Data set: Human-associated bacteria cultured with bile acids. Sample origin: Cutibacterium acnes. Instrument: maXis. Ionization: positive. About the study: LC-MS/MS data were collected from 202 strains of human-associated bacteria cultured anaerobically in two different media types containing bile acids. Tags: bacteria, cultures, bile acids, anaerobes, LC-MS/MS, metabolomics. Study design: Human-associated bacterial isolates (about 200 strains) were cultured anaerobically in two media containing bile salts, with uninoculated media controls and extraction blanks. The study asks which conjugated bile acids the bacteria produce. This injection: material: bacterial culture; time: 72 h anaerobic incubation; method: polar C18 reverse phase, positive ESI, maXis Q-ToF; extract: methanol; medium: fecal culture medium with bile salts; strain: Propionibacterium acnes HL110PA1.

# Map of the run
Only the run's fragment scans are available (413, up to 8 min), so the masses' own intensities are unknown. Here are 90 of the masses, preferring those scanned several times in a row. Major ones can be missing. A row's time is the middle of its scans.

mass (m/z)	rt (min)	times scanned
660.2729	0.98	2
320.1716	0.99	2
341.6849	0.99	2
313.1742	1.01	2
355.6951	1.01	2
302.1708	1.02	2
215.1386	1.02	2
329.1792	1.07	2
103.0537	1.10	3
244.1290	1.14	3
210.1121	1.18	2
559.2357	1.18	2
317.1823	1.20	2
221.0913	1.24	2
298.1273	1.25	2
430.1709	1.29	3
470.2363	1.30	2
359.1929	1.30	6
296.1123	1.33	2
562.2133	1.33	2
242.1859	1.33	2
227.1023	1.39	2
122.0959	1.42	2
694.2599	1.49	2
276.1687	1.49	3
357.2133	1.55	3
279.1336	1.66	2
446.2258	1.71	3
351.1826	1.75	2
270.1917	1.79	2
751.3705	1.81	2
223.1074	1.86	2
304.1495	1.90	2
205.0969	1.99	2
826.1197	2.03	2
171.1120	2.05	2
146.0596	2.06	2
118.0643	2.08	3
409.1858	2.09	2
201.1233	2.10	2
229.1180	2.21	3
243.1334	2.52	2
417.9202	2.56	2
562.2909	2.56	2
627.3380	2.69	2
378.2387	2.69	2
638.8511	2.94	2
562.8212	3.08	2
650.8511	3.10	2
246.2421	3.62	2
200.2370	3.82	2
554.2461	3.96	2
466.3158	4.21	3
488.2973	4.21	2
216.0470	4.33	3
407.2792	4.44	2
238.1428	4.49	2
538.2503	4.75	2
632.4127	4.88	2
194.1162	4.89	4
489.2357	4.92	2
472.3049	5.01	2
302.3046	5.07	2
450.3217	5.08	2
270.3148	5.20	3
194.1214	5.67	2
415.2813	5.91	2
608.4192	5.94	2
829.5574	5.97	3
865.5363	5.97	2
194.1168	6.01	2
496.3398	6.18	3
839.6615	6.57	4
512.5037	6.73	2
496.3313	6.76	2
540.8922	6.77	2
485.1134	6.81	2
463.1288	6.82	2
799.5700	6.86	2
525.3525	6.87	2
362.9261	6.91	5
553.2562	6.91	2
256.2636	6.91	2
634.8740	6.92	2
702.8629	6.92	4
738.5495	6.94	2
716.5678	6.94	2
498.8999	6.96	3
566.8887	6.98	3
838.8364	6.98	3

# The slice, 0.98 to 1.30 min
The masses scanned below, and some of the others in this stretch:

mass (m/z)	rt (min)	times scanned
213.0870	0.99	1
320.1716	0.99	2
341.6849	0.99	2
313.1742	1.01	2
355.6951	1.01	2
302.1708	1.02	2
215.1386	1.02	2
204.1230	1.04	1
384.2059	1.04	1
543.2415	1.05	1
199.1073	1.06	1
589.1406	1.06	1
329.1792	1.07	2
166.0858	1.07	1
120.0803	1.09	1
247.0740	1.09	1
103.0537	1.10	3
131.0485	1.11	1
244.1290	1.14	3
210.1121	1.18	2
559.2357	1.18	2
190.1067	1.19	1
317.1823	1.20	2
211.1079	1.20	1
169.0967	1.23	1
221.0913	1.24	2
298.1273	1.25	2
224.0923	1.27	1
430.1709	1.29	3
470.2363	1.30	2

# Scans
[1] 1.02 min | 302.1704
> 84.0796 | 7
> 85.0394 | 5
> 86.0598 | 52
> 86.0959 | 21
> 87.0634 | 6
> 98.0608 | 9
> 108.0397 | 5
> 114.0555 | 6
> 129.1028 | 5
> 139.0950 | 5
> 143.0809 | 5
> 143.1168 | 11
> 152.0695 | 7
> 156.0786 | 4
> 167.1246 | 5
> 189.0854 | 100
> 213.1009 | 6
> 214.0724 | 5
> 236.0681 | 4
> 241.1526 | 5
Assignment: C13H24N3O5+; most likely C13H23N3O5 as [M+H]+. No structure assigned. (p = 0.84). Likely class: Carboxylic acids and derivatives.
Annotated peaks:
- 84.0796: C5H10N+
- 85.0394: C3H5N2O+
- 86.0598: C4H8NO+
- 86.0959: C5H12N+
- 143.0809: C6H11N2O2+
- 143.1168: C7H15N2O+
- 152.0695: C8H10NO2+
- 189.0854: C7H13N2O4+
- 213.1009: C13H13N2O+
- 241.1526: C12H21N2O3+ (loss of CH3NO2)
Chance of each structure for C13H23N3O5 [M+H]+:
- CCC(C)C(N)C(=O)N1CC(O)CC1C(=O)NCC(=O)O (in silico) (9%)
- CC(C)CC(N)C(=O)NCC(=O)N1CC(O)CC1C(=O)O (in silico) (4%)
- not listed (87%)

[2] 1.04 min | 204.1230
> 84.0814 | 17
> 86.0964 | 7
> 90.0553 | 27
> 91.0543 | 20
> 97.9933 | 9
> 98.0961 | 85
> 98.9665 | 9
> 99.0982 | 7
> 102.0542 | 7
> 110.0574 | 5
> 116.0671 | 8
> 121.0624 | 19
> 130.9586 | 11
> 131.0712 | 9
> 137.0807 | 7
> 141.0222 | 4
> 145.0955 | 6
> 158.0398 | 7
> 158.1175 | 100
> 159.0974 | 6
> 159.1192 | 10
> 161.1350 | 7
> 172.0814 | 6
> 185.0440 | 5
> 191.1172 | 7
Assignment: The ion is C9H18NO4+. (p = 0.98). Likely class: Carboxylic acids and derivatives. This scan alone may not settle the call.
Annotated peaks:
- 84.0814: C5H10N+
- 86.0964: C5H12N+
- 90.0553: C3H8NO2+
- 91.0543: C7H7+
- 98.0961: C6H12N+
- 102.0542: C4H8NO2+
- 137.0807: C5H13O4+ (loss of C4H5N)
- 158.1175: C8H16NO2+ (loss of CH2O2)

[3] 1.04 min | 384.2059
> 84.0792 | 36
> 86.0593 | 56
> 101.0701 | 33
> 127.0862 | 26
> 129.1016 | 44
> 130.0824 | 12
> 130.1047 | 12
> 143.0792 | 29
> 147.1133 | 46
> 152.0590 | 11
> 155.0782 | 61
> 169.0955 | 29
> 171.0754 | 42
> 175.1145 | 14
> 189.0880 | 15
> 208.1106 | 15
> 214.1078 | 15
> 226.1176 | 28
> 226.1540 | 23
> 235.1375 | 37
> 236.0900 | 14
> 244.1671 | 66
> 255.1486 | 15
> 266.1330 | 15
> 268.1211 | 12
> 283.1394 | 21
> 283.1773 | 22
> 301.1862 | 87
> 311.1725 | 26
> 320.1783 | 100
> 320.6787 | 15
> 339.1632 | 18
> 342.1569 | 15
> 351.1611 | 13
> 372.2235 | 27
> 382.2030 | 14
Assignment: Mass differences fit C3H6 to 342.1569. Low-mass fragments fit 171.0754 C7H11N2O3+, 127.0862 C6H11N2O+, 101.0701 C4H9N2O+, 86.0593 C4H8NO+. No confident formula. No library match.

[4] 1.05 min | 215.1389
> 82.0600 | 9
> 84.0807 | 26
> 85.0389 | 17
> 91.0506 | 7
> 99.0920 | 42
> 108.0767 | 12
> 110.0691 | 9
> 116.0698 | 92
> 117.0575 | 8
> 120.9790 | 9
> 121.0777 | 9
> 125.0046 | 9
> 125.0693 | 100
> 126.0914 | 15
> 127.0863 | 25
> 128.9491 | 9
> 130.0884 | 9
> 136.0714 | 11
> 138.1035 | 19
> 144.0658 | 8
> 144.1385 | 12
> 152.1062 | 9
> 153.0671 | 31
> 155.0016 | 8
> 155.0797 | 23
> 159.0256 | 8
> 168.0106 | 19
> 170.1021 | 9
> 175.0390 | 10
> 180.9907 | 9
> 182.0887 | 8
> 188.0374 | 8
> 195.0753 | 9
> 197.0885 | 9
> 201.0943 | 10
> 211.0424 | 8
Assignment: Ion formula probably C10H19N2O3+. (p = 0.54).
Annotated peaks:
- 84.0807: C5H10N+
- 85.0389: C3H5N2O+
- 91.0506: C2H7N2O2+
- 99.0920: C5H11N2+
- 116.0698: C5H10NO2+ (loss of C5H9NO)
- 126.0914: C7H12NO+ (loss of C3H7NO2)
- 127.0863: C6H11N2O+ (loss of C4H8O2)
- 144.0658: C6H10NO3+ (loss of C4H9N)
- 144.1385: C8H18NO+ (loss of C2HNO2)
- 152.1062: C9H14NO+ (loss of CH5NO2)

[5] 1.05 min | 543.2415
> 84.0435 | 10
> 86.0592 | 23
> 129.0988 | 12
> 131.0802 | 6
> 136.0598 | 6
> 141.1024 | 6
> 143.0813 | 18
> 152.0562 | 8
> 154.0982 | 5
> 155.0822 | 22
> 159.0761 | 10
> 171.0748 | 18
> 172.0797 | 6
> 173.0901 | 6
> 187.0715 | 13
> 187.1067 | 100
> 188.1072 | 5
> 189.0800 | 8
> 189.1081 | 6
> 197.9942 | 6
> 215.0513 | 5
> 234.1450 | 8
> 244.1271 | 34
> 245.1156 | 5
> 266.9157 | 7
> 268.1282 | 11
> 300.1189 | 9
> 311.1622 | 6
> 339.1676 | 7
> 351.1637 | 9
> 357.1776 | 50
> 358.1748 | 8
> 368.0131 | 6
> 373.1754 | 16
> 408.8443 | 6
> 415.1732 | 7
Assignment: C22H35N6O10+; most likely C22H34N6O10 as [M+H]+. No structure assigned. This scan alone may not settle the call. (p = 0.85).
Annotated peaks:
- 84.0435: C4H6NO+
- 86.0592: C4H8NO+
- 131.0802: C5H11N2O2+
- 136.0598: C4H10NO4+
- 141.1024: C7H13N2O+
- 143.0813: C6H11N2O2+
- 152.0562: C5H6N5O+
- 159.0761: C6H11N2O3+
- 171.0748: C7H11N2O3+
- 187.1067: C8H15N2O3+
- 244.1271: C10H18N3O4+
- 245.1156: C15H17O3+
- 268.1282: C12H18N3O4+
- 339.1676: C20H23N2O3+
- 358.1748: C19H24N3O4+
- 373.1754: C20H25N2O5+

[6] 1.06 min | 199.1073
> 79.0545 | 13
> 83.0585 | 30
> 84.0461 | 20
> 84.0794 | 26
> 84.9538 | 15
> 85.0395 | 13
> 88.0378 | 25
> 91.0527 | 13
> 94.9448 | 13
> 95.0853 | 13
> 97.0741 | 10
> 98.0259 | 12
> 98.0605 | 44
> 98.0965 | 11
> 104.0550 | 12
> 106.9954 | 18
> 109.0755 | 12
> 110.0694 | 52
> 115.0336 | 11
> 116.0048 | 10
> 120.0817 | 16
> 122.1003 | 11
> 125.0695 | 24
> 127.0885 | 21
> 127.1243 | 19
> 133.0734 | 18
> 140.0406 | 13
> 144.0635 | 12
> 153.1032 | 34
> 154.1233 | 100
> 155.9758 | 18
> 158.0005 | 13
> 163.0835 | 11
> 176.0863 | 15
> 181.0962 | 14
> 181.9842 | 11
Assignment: Ion formula probably C9H15N2O3+. Much of the strong signal is not assigned to this ion.

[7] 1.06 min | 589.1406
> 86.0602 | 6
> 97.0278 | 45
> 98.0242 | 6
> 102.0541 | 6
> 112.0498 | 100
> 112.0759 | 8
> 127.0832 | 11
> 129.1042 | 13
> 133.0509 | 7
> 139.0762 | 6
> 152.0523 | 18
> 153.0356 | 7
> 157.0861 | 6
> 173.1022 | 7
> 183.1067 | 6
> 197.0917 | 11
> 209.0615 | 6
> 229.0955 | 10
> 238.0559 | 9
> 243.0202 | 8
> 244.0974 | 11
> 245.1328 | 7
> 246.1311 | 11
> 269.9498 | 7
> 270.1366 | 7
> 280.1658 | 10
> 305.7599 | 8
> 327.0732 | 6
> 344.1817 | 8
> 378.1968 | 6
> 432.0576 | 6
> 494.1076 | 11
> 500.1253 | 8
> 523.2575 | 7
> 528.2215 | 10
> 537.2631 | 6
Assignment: Tentatively Nc1ccn(C2OC(COP(=O)(O)OC3C(CO)OC(n4cnc5c(=O)[nH]c(N)nc54)C3O)C(O)C2O)c(=O)n1 or a related isomer (C19H25N8O12P, [M+H]+). (p = 0.50).
Annotated peaks:
- 86.0602: C4H8NO+
- 97.0278: C5H5O2+
- 98.0242: C4H4NO2+
- 102.0541: C4H8NO2+
- 112.0498: C4H6N3O+
- 112.0759: C6H10NO+
- 133.0509: C6H5N4+
- 157.0861: C8H13O3+
- 173.1022: C6H13N4O2+
Chance of each structure for C19H25N8O12P [M+H]+:
- Nc1ccn(C2OC(COP(=O)(O)OC3C(CO)OC(n4cnc5c(=O)[nH]c(N)nc54)C3O)C(O)C2O)c(=O)n1 (23%)
- Nc1ccn(C2OC(COP(=O)(O)OC3C(O)C(CO)OC3n3cnc4c(=O)[nH]c(N)nc43)C(O)C2O)c(=O)n1 (16%)
- Nc1ccn(C2OC(CO)C(OP(=O)(O)OCC3OC(n4cnc5c(=O)[nH]c(N)nc54)C(O)C3O)C2O)c(=O)n1 (12%)
- Nc1ccn(C2OC(COP(=O)(O)OCC3OC(n4cnc5c(=O)[nH]c(N)nc54)C(O)C3O)C(O)C2O)c(=O)n1 (3%)
- Nc1ccn(C2OC(C(OP(=O)(O)O)C3C(CO)OC(n4cnc5c(=O)[nH]c(N)nc54)C3O)C(O)C2O)c(=O)n1 (3%)
- not listed (43%)

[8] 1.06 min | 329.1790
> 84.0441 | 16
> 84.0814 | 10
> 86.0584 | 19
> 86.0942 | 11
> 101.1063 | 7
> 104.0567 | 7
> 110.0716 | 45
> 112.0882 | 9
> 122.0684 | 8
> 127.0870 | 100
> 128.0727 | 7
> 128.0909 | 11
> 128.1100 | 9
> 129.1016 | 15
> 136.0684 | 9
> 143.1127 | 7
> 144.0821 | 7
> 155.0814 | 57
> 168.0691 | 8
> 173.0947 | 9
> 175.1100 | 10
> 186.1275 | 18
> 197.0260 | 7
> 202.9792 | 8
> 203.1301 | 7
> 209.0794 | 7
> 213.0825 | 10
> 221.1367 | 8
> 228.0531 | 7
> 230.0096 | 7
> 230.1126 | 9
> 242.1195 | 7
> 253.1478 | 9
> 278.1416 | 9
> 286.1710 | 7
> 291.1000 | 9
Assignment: Low-mass fragments fit 101.1063 C5H13N2+, 84.0441 C4H6NO+. Often a marker: 84.0441 (glutamate or glutamine fragment); isomers are possible. No confident formula. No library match.

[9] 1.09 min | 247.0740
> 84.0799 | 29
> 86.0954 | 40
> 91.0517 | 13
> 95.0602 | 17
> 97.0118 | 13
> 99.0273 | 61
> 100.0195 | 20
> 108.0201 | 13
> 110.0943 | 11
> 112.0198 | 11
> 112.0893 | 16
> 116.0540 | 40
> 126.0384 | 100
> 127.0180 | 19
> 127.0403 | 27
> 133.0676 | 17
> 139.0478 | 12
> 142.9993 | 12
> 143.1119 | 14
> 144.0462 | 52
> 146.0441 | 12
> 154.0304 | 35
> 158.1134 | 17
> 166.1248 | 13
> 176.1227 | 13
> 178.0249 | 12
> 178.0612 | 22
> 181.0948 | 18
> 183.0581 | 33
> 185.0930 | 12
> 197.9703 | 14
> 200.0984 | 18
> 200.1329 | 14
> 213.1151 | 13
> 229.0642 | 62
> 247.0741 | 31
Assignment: Ion formula probably C9H15N2O4S+. This scan alone may not settle the call.

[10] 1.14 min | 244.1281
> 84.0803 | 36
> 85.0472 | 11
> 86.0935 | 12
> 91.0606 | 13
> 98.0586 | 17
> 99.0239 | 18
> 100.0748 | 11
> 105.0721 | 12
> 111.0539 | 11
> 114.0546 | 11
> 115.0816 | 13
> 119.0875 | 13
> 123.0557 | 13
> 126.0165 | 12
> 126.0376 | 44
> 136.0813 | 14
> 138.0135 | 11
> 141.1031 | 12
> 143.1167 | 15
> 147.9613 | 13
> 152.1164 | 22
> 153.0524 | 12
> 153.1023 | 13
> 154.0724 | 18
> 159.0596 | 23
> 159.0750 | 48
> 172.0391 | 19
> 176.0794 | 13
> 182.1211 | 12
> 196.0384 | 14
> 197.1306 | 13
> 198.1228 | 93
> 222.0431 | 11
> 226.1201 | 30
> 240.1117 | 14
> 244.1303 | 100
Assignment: Mass differences fit CH2O2 to 198.1228. Low-mass fragments fit 159.0750 C6H11N2O3+, 153.1023 C8H13N2O+, 114.0546 C5H8NO2+, 111.0539 C5H7N2O+, 84.0803 C5H10N+. Often a marker: 84.0803 (lysine or pipecolate immonium); isomers are possible. No confident formula. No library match.

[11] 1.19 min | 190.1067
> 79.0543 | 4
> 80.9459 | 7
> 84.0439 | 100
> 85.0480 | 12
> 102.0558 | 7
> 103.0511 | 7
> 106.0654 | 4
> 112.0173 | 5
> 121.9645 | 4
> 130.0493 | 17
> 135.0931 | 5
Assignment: The ion is C8H16NO4+. This scan alone may not settle the call. (p = 0.98).
Annotated peaks:
- 79.0543: C6H7+
- 84.0439: C4H6NO+
- 106.0654: C7H8N+
- 130.0493: C5H8NO3+ (loss of C3H8O)

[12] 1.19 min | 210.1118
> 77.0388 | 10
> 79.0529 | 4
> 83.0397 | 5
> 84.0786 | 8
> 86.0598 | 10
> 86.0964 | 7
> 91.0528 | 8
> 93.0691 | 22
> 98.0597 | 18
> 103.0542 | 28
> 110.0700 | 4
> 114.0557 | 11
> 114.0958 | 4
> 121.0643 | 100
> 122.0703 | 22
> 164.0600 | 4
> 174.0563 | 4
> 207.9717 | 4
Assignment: C11H16NO3+; most likely C11H15NO3 as [M+H]+. No structure assigned. (p = 0.87).
Annotated peaks:
- 77.0388: C6H5+
- 79.0529: C6H7+
- 86.0598: C4H8NO+
- 86.0964: C5H12N+
- 91.0528: C7H7+
- 93.0691: C7H9+
- 98.0597: C5H8NO+
- 103.0542: C8H7+
- 121.0643: C8H9O+ (loss of C3H7NO2)

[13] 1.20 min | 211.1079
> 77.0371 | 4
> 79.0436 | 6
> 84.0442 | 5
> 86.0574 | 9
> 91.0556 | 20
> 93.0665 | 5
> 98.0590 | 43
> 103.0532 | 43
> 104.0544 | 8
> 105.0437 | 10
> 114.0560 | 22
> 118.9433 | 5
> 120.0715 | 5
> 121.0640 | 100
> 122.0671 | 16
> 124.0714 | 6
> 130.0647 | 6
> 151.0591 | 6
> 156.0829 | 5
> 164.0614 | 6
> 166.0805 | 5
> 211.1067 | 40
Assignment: Ion formula probably C10H15N2O3+. (p = 0.70).
Annotated peaks:
- 84.0442: C4H6NO+
- 98.0590: C5H8NO+
- 103.0532: C8H7+
- 105.0437: C6H5N2+
- 121.0640: C8H9O+ (loss of C2H6N2O2)
- 130.0647: C9H8N+
- 211.1067: precursor

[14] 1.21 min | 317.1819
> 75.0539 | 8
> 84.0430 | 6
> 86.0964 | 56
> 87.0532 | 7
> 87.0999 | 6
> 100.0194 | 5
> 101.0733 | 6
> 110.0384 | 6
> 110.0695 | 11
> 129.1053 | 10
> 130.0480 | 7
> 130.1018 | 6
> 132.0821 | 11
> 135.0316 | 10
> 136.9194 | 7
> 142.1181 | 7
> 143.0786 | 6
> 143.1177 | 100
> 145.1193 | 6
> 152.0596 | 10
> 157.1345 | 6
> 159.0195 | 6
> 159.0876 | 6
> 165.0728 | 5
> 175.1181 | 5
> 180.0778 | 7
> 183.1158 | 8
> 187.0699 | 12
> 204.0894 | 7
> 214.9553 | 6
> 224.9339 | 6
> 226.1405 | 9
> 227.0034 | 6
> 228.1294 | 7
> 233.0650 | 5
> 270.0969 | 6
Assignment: Ion formula probably C13H25N4O5+. (p = 0.53).
Annotated peaks:
- 86.0964: C5H12N+
- 135.0316: C7H5NO2+•
- 143.1177: C7H15N2O+
- 159.0876: C5H11N4O2+
- 175.1181: C6H15N4O2+
- 187.0699: C7H11N2O4+
Chance of each structure for C13H24N4O5 [M+H]+:
- Gly-Ile-Gln, CCC(C)C(NC(=O)CN)C(=O)NC(CCC(N)=O)C(=O)O (8%)
- CCC(C)C(NC(=O)CNC(=O)CN)C(=O)NC(C)C(=O)O (5%)
- Gly-Leu-Gln, CC(C)CC(NC(=O)CN)C(=O)NC(CCC(N)=O)C(=O)O (5%)
- not listed (82%)

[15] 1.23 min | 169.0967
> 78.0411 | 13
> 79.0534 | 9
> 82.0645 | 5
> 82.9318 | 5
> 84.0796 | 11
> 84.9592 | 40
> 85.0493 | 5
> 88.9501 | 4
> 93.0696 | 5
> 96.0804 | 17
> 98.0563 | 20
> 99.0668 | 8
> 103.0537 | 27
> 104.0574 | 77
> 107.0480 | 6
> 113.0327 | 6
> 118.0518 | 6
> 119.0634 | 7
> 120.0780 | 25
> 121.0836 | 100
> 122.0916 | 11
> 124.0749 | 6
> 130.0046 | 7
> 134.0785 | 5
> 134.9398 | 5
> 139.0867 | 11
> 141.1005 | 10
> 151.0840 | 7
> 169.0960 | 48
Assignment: Ion formula probably C8H13N2O2+.

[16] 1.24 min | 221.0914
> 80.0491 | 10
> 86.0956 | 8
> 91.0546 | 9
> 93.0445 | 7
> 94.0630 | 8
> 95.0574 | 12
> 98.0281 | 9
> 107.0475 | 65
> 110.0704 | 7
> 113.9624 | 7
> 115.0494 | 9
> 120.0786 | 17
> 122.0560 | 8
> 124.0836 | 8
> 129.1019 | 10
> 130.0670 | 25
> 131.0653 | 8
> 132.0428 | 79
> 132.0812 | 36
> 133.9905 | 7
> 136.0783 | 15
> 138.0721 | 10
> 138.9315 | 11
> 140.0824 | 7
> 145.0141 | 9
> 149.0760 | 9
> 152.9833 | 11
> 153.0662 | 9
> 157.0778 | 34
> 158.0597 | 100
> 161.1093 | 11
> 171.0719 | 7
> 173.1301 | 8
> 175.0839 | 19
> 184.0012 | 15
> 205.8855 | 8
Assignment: The ion is C11H13N2O3+. This scan alone may not settle the call.

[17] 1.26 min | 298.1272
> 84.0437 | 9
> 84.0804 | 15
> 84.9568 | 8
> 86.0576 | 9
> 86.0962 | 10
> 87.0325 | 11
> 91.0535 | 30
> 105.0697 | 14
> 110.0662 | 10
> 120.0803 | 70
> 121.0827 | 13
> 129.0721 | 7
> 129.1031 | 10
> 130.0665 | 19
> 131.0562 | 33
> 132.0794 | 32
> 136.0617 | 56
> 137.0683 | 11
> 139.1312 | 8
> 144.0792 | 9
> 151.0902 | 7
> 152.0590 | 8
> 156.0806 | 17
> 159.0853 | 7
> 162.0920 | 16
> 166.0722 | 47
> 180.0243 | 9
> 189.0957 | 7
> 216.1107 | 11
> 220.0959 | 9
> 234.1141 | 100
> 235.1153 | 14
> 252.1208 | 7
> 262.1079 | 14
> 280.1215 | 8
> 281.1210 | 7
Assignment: The ion is C14H20NO6+. This scan alone may not settle the call.

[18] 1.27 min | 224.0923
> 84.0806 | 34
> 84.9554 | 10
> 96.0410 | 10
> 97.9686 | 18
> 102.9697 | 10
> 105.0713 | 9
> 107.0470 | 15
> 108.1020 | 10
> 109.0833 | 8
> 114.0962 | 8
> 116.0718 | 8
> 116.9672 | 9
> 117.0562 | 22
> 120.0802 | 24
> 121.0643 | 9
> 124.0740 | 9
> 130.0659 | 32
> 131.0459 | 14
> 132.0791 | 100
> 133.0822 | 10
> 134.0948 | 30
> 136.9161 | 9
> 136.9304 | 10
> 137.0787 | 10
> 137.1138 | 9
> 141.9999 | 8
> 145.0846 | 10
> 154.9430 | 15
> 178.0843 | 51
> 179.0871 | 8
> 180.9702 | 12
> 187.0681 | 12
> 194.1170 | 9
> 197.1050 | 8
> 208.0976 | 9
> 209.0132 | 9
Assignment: Ion formula probably C11H14NO4+.

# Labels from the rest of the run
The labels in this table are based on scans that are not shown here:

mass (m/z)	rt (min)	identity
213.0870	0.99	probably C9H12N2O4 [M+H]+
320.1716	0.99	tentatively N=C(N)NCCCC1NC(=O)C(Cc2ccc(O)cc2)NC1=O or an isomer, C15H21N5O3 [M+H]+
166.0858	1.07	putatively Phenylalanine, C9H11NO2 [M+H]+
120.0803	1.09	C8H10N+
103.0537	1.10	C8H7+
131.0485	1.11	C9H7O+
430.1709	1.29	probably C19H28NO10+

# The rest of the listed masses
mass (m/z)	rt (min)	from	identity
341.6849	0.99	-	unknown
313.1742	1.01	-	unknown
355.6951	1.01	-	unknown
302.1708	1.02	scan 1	probably C13H23N3O5 [M+H]+
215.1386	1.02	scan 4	tentatively C10H19N2O3+
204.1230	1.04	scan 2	probably C9H18NO4+
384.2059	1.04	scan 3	unknown
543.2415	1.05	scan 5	probably C22H34N6O10 [M+H]+
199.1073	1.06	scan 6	tentatively C9H15N2O3+ (the spectrum may be mixed)
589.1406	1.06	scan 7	tentatively Nc1ccn(C2OC(COP(=O)(O)OC3C(CO)OC(n4cnc5c(=O)[nH]c(N)nc54)C3O)C(O)C2O)c(=O)n1 or an isomer, C19H25N8O12P [M+H]+
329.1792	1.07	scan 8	unknown
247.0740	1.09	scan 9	tentatively C9H15N2O4S+
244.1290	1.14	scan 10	unknown
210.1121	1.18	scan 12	probably C11H15NO3 [M+H]+
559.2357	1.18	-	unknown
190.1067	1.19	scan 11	probably C8H16NO4+
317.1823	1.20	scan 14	tentatively C13H25N4O5+
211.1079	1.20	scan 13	tentatively C10H15N2O3+
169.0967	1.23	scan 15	tentatively C8H13N2O2+
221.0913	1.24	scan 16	probably C11H13N2O3+
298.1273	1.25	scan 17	probably C14H20NO6+
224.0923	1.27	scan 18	tentatively C11H14NO4+
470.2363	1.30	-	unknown